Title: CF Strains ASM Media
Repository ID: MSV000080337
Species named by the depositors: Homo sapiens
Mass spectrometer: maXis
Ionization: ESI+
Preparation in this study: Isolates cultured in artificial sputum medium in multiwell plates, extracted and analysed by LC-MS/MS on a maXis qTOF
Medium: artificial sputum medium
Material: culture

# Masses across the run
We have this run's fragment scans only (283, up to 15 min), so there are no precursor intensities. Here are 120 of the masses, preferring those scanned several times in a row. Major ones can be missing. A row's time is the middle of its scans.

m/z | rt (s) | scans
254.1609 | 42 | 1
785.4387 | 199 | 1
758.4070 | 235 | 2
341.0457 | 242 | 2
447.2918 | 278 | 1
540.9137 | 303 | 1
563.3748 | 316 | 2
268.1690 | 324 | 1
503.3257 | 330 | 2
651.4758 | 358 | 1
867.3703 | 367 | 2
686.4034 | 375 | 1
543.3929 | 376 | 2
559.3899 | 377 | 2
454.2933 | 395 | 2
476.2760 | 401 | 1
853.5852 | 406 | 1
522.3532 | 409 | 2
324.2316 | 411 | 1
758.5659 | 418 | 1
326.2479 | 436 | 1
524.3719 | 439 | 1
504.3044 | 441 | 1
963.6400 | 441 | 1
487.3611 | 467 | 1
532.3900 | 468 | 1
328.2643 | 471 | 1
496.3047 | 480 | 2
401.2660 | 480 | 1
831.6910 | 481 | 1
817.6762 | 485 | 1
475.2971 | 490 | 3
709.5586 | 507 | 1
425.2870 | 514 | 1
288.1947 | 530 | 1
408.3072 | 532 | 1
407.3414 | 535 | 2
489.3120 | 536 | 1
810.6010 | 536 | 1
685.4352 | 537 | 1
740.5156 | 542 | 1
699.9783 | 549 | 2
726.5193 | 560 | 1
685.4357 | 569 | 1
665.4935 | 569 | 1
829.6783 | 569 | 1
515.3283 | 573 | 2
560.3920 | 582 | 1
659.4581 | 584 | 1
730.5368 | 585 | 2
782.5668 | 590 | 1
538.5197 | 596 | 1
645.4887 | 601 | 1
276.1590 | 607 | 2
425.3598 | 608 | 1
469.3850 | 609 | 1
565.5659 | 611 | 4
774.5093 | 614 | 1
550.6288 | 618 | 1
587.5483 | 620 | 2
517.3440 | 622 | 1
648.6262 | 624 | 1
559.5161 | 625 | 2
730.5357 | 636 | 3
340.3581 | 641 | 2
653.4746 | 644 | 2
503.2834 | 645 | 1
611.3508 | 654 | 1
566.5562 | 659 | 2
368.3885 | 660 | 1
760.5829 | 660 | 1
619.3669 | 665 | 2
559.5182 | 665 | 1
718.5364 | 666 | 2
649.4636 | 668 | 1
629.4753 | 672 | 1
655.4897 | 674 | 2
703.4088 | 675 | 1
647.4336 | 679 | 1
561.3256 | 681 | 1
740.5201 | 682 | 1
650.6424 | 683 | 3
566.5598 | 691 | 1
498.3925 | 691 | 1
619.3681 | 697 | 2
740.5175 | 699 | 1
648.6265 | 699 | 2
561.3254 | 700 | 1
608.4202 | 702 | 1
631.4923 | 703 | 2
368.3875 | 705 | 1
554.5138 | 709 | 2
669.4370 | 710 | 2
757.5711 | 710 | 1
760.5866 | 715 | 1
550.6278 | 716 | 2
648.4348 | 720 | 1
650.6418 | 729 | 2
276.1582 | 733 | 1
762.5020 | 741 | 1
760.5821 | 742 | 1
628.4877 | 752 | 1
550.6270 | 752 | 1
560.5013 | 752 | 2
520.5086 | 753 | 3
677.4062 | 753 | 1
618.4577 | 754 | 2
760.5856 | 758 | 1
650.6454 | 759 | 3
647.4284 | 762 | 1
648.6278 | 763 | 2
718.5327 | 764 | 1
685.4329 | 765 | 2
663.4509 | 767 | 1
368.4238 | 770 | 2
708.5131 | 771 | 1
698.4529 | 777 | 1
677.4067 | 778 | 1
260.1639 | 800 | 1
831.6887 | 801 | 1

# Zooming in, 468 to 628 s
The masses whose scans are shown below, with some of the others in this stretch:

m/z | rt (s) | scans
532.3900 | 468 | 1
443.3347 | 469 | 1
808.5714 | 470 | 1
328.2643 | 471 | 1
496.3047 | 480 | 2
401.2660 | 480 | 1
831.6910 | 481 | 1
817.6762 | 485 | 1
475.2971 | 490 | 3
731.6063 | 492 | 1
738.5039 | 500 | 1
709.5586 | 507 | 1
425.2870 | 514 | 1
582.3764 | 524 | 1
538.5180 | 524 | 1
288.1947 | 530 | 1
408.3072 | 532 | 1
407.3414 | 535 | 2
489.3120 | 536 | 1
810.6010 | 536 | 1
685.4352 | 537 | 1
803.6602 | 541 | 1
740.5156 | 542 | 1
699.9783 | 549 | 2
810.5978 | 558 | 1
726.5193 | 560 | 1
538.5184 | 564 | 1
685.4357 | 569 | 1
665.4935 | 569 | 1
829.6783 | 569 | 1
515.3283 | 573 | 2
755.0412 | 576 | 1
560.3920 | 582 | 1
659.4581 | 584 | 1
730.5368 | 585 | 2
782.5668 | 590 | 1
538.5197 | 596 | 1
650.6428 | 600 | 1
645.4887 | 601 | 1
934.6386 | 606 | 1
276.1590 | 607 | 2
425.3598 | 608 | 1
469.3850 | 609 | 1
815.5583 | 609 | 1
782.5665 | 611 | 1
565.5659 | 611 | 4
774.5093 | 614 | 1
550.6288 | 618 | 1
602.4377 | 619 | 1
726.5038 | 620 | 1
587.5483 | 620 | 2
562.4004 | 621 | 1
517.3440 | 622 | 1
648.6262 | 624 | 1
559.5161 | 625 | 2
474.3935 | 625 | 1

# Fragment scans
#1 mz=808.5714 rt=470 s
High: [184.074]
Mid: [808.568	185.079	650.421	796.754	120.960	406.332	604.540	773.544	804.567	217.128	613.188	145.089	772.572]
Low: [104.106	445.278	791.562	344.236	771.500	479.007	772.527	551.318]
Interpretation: Fragment formulas: 406.332 C25H44NO3+, 184.074 C5H15NO4P+. C42H83NO11P+; most likely C42H82NO11P as [M+H]+. No structure assigned. Confidence 0.79. Class: Glycerophospholipids.
Structure candidates, most likely first: CCCCCCCCCCCCCCCC(=O)OCC(COP(=O)([O-])OCC[N+](C)(C)C)OC(=O)CCCCCCCC1OOC(CCCCCCCC)O1 as [M+H]+, p=0.45 | CCCCCCCCCCCCCCCC(=O)OCC(COP(=O)(O)OCC[N+](C)(C)C)OC(=O)CCCCCCCC1OOOC1CCCCCCCC as [M]+, p=0.08 | not listed, p=0.47

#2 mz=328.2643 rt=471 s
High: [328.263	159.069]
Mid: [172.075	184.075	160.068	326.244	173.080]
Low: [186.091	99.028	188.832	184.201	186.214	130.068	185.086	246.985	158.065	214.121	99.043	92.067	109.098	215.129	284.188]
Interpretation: The ion is C22H34NO+. This scan alone may not settle the call. Confidence 0.92.
Structure candidates for C22H33NO [M+H]+, most likely first: 2-dodecyl-1-methylquinolin-4-one, CCCCCCCCCCCCc1cc(=O)c2ccccc2n1C, p=0.12 | 2-Tridecyl-1H-quinolin-4-one, CCCCCCCCCCCCCc1cc(=O)c2ccccc2[nH]1, p=0.03 | not listed, p=0.85

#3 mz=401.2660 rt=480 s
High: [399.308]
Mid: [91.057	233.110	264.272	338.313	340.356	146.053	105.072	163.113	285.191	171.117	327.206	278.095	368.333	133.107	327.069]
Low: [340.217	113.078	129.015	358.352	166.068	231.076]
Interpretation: Small ions: 171.117 C13H15+, 163.113 C11H15O+.

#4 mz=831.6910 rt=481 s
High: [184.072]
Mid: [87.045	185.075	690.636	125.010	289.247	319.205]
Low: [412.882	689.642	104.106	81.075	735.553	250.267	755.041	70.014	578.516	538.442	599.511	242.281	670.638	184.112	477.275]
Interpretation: Assigned ions: 184.072 C5H15NO4P+, 87.045 C4H7O2+. Tentatively the lipid SM 42:1;O3 (C47H95N2O7P, [M+H]+). Confidence 0.57.

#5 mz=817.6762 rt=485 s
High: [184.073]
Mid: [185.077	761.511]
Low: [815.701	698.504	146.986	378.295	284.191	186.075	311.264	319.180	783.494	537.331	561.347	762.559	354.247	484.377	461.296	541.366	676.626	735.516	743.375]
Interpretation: Tentative composition C46H94N2O7P+. This scan alone may not settle the call. Confidence 0.77.

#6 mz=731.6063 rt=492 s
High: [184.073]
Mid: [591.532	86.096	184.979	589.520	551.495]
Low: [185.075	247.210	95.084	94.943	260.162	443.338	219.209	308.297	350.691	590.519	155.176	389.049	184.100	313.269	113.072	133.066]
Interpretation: Assigned ions: 308.297 C20H38NO+, 219.209 C16H27+, 184.073 C5H15NO4P+, 86.096 C5H12N+. Lipid: SM 36:1;O2 (C41H83N2O6P, [M+H]+).

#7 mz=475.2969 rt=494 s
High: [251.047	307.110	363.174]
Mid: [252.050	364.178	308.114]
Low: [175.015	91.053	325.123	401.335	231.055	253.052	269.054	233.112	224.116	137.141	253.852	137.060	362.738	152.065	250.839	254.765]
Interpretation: Assigned ions: 363.174 C20H28O4P+, 307.110 C16H20O4P+, 251.047 C12H12O4P+. Tentatively bis(2,4-ditert-butylphenyl) hydrogen phosphate, CC(C)(C)c1ccc(OP(=O)(O)Oc2ccc(C(C)(C)C)cc2C(C)(C)C)c(C(C)(C)C)c1 (C28H43O4P, [M+H]+). Confidence 0.67. Class: Organic phosphoric acids and derivatives.
Structure candidates for C28H43O4P [M+H]+, most likely first: bis(2,4-ditert-butylphenyl) hydrogen phosphate, CC(C)(C)c1ccc(OP(=O)(O)Oc2ccc(C(C)(C)C)cc2C(C)(C)C)c(C(C)(C)C)c1, p=0.67 | not listed, p=0.33

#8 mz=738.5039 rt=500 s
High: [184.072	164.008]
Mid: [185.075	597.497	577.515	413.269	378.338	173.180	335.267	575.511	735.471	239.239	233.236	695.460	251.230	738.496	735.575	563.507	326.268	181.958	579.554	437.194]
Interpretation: The ion is C39H74NNaO8P+. Another ion of the same compound would help confirm this. Confidence 0.93.

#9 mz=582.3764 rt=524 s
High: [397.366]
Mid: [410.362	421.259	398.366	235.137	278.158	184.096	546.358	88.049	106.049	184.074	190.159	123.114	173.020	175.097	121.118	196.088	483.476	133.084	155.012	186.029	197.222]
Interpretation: Fragment formulas: 410.362 C25H48NO3+, 398.366 C24H48NO3+, 397.366 C25H49O3+, 278.158 C12H24NO6+. Tentatively the lipid PS O-22:0 (C28H56NO9P, [M+H]+). Confidence 0.57.

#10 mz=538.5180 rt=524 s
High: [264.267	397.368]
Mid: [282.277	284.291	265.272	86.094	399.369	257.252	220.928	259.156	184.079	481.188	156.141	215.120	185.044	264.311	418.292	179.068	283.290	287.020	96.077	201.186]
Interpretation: ceramide; Cer 18:1;O2/16:0; C34H67NO3; [M+H]+.

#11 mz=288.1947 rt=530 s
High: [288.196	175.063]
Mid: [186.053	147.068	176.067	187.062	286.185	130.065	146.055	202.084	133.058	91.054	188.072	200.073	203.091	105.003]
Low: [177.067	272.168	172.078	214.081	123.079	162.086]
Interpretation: Fragments: 188.072 C11H10NO2+, 130.065 C9H8N+, 123.079 C8H11O+, 91.054 C7H7+. Tentative composition C18H26NO2+.

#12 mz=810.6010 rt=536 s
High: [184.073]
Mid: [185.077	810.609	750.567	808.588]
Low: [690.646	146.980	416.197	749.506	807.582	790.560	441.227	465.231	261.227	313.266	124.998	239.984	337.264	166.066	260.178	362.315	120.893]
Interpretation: Assigned product ions: 416.197 C23H31NO4P+, 184.073 C5H15NO4P+, 166.066 C12H8N+. Likely the lipid PC 38:4 (C46H84NO8P, [M+H]+). Confidence 0.81.

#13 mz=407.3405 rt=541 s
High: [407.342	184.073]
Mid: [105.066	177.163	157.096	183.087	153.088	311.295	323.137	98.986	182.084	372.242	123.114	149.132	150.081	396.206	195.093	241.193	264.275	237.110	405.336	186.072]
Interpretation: Small ions: 149.132 C11H17+.

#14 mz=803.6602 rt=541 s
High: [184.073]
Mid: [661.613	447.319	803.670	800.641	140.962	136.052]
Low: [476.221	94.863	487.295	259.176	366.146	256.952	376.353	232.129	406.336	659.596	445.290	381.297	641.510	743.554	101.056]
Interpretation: Tentative composition C45H92N2O7P+. This scan alone may not settle the call. Confidence 0.80.

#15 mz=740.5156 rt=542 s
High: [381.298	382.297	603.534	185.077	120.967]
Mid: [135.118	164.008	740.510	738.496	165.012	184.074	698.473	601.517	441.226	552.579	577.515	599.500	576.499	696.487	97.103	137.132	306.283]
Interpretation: Tentative composition C39H76NNaO8P+. This scan alone may not settle the call. Confidence 0.64.

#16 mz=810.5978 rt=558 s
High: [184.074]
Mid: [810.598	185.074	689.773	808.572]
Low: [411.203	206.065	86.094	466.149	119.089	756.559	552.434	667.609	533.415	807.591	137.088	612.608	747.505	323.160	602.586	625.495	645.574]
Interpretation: Assigned ions: 756.559 C42H79NO8P+, 533.415 C33H58O3P+, 184.074 C5H15NO4P+. phosphatidylcholine; PC 38:4; C46H84NO8P; [M+H]+.

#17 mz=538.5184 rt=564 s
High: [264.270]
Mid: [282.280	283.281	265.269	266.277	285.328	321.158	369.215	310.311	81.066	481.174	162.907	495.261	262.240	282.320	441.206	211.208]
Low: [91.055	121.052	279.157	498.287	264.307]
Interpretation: Assigned ions: 310.311 C20H40NO+, 282.280 C18H36NO+, 264.270 C18H34N+, 91.055 C7H7+. ceramide; Cer 18:1;O2/16:0; C34H67NO3; [M+H]+.

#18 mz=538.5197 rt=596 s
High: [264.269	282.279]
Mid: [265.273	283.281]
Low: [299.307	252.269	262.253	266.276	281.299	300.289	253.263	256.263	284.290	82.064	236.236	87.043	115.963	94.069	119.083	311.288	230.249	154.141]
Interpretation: Fragment formulas: 282.279 C18H36NO+, 264.269 C18H34N+, 262.253 C18H32N+, 252.269 C17H34N+. The fragments point to ceramide: Cer 18:1;O2/16:0, C34H67NO3, [M+H]+.

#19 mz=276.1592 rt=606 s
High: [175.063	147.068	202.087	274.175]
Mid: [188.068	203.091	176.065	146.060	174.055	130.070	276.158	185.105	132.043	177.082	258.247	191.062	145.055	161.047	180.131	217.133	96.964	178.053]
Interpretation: Assigned ions: 202.087 C12H12NO2+, 174.055 C10H8NO2+, 146.060 C9H8NO+. C16H22NO3+; most likely C16H21NO3 as [M+H]+. No structure assigned. Confidence 0.96.
Structure candidates for C16H21NO3 [M+H]+, most likely first: 3-hydroxy-2-(7-hydroxyheptyl)-1H-quinolin-4-one, OCCCCCCCc1nc2ccccc2c(O)c1O (in silico), p=0.11 | not listed, p=0.89

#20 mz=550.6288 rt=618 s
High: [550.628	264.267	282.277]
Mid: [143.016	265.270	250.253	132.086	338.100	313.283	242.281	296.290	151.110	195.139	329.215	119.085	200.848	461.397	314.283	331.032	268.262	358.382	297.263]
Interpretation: Tentative composition C38H80N+. Much of the strong signal is not assigned to this ion.

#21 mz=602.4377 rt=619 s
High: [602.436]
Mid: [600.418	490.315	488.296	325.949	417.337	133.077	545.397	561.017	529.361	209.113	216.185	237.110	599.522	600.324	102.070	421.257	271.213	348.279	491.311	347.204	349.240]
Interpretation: Tentative composition C34H61NNaO6+. This scan alone may not settle the call.

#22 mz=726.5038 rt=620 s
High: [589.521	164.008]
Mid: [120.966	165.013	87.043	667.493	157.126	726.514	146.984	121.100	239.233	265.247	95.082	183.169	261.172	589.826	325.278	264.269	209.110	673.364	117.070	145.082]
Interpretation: Assigned ions: 264.269 C18H34N+, 164.008 C2H8NNaO4P+, 146.984 C4H4O4P+. Tentatively the lipid PE 33:1 (C38H74NO8P, [M+Na]+). Confidence 0.57.

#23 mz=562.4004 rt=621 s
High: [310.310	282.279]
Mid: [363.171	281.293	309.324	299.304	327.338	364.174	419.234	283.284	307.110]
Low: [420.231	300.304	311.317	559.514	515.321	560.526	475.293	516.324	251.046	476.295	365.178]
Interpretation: Assigned ions: 363.171 C20H28O4P+, 310.310 C20H40NO+, 282.279 C18H36NO+. Tentative composition C33H57NO4P+. Confidence 0.52.
Structure candidates for C33H53O4P [M+NH4]+, most likely first: bis(2,4-ditert-butylphenyl) pentyl phosphate, CCCCCOP(=O)(Oc1ccc(C(C)(C)C)cc1C(C)(C)C)Oc1ccc(C(C)(C)C)cc1C(C)(C)C, p=0.12 | not listed, p=0.88

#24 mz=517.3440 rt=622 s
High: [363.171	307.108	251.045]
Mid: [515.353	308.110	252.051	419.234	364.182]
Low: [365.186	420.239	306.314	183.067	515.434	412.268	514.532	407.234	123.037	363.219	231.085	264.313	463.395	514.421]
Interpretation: Assigned ions: 363.171 C20H28O4P+, 307.108 C16H20O4P+. C31H50O4P+; most likely C31H49O4P as [M+H]+. No structure assigned. Confidence 0.90.
Structure candidates for C31H49O4P [M+H]+, most likely first: CC(C)OP(=O)(Oc1ccc(C(C)(C)C)cc1C(C)(C)C)Oc1ccc(C(C)(C)C)cc1C(C)(C)C (in silico), p=0.14 | CCCOP(=O)(Oc1ccc(C(C)(C)C)cc1C(C)(C)C)Oc1ccc(C(C)(C)C)cc1C(C)(C)C (in silico), p=0.06 | not listed, p=0.80

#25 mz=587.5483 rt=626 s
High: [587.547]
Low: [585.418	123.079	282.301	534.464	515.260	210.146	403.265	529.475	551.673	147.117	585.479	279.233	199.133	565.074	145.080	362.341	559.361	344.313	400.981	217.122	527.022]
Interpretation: The ion is C36H72N2NaO2+. Another ion of the same compound would help confirm this.

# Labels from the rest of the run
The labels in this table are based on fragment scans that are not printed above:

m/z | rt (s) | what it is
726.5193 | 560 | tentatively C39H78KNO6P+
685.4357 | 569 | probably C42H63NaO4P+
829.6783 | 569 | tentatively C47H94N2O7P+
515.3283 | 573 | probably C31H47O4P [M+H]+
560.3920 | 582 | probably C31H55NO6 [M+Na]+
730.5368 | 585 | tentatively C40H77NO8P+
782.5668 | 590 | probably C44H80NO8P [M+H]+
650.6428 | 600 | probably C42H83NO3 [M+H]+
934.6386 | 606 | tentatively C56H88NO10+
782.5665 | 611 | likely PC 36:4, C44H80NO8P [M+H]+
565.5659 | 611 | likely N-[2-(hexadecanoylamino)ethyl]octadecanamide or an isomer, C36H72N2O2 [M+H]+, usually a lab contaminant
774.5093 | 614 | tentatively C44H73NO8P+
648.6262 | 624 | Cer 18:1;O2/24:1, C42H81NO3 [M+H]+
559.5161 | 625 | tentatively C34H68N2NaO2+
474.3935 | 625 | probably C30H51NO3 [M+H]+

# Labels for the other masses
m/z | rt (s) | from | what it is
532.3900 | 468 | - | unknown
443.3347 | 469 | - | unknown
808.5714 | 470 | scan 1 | probably C42H82NO11P [M+H]+
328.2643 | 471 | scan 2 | probably C22H34NO+
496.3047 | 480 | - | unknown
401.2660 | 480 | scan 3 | unknown
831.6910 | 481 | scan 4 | tentatively SM 42:1;O3, C47H95N2O7P [M+H]+
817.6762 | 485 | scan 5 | tentatively C46H94N2O7P+
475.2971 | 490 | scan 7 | tentatively bis(2,4-ditert-butylphenyl) hydrogen phosphate, C28H43O4P [M+H]+, usually a lab contaminant
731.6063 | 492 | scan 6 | SM 36:1;O2, C41H83N2O6P [M+H]+
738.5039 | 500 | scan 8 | probably C39H74NNaO8P+
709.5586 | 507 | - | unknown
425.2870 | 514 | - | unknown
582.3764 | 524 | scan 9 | tentatively PS O-22:0, C28H56NO9P [M+H]+
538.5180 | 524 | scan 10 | Cer 18:1;O2/16:0, C34H67NO3 [M+H]+
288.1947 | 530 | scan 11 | tentatively C18H26NO2+
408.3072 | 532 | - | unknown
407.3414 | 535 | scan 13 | unknown
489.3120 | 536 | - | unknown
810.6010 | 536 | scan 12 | likely PC 38:4, C46H84NO8P [M+H]+
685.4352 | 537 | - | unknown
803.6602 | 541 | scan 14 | tentatively C45H92N2O7P+
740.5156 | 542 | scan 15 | tentatively C39H76NNaO8P+
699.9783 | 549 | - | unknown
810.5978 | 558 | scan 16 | PC 38:4, C46H84NO8P [M+H]+
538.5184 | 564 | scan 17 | Cer 18:1;O2/16:0, C34H67NO3 [M+H]+
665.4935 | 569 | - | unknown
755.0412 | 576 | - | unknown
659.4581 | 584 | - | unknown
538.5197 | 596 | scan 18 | Cer 18:1;O2/16:0, C34H67NO3 [M+H]+
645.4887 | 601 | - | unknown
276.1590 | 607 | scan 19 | probably C16H21NO3 [M+H]+
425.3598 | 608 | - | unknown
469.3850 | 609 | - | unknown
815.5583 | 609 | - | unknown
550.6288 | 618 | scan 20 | tentatively C38H80N+ (the spectrum may be mixed)
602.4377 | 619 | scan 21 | tentatively C34H61NNaO6+
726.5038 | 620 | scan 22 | tentatively PE 33:1, C38H74NO8P [M+Na]+
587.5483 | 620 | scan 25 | probably C36H72N2NaO2+
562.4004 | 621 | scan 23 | tentatively C33H57NO4P+
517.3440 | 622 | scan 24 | probably C31H49O4P [M+H]+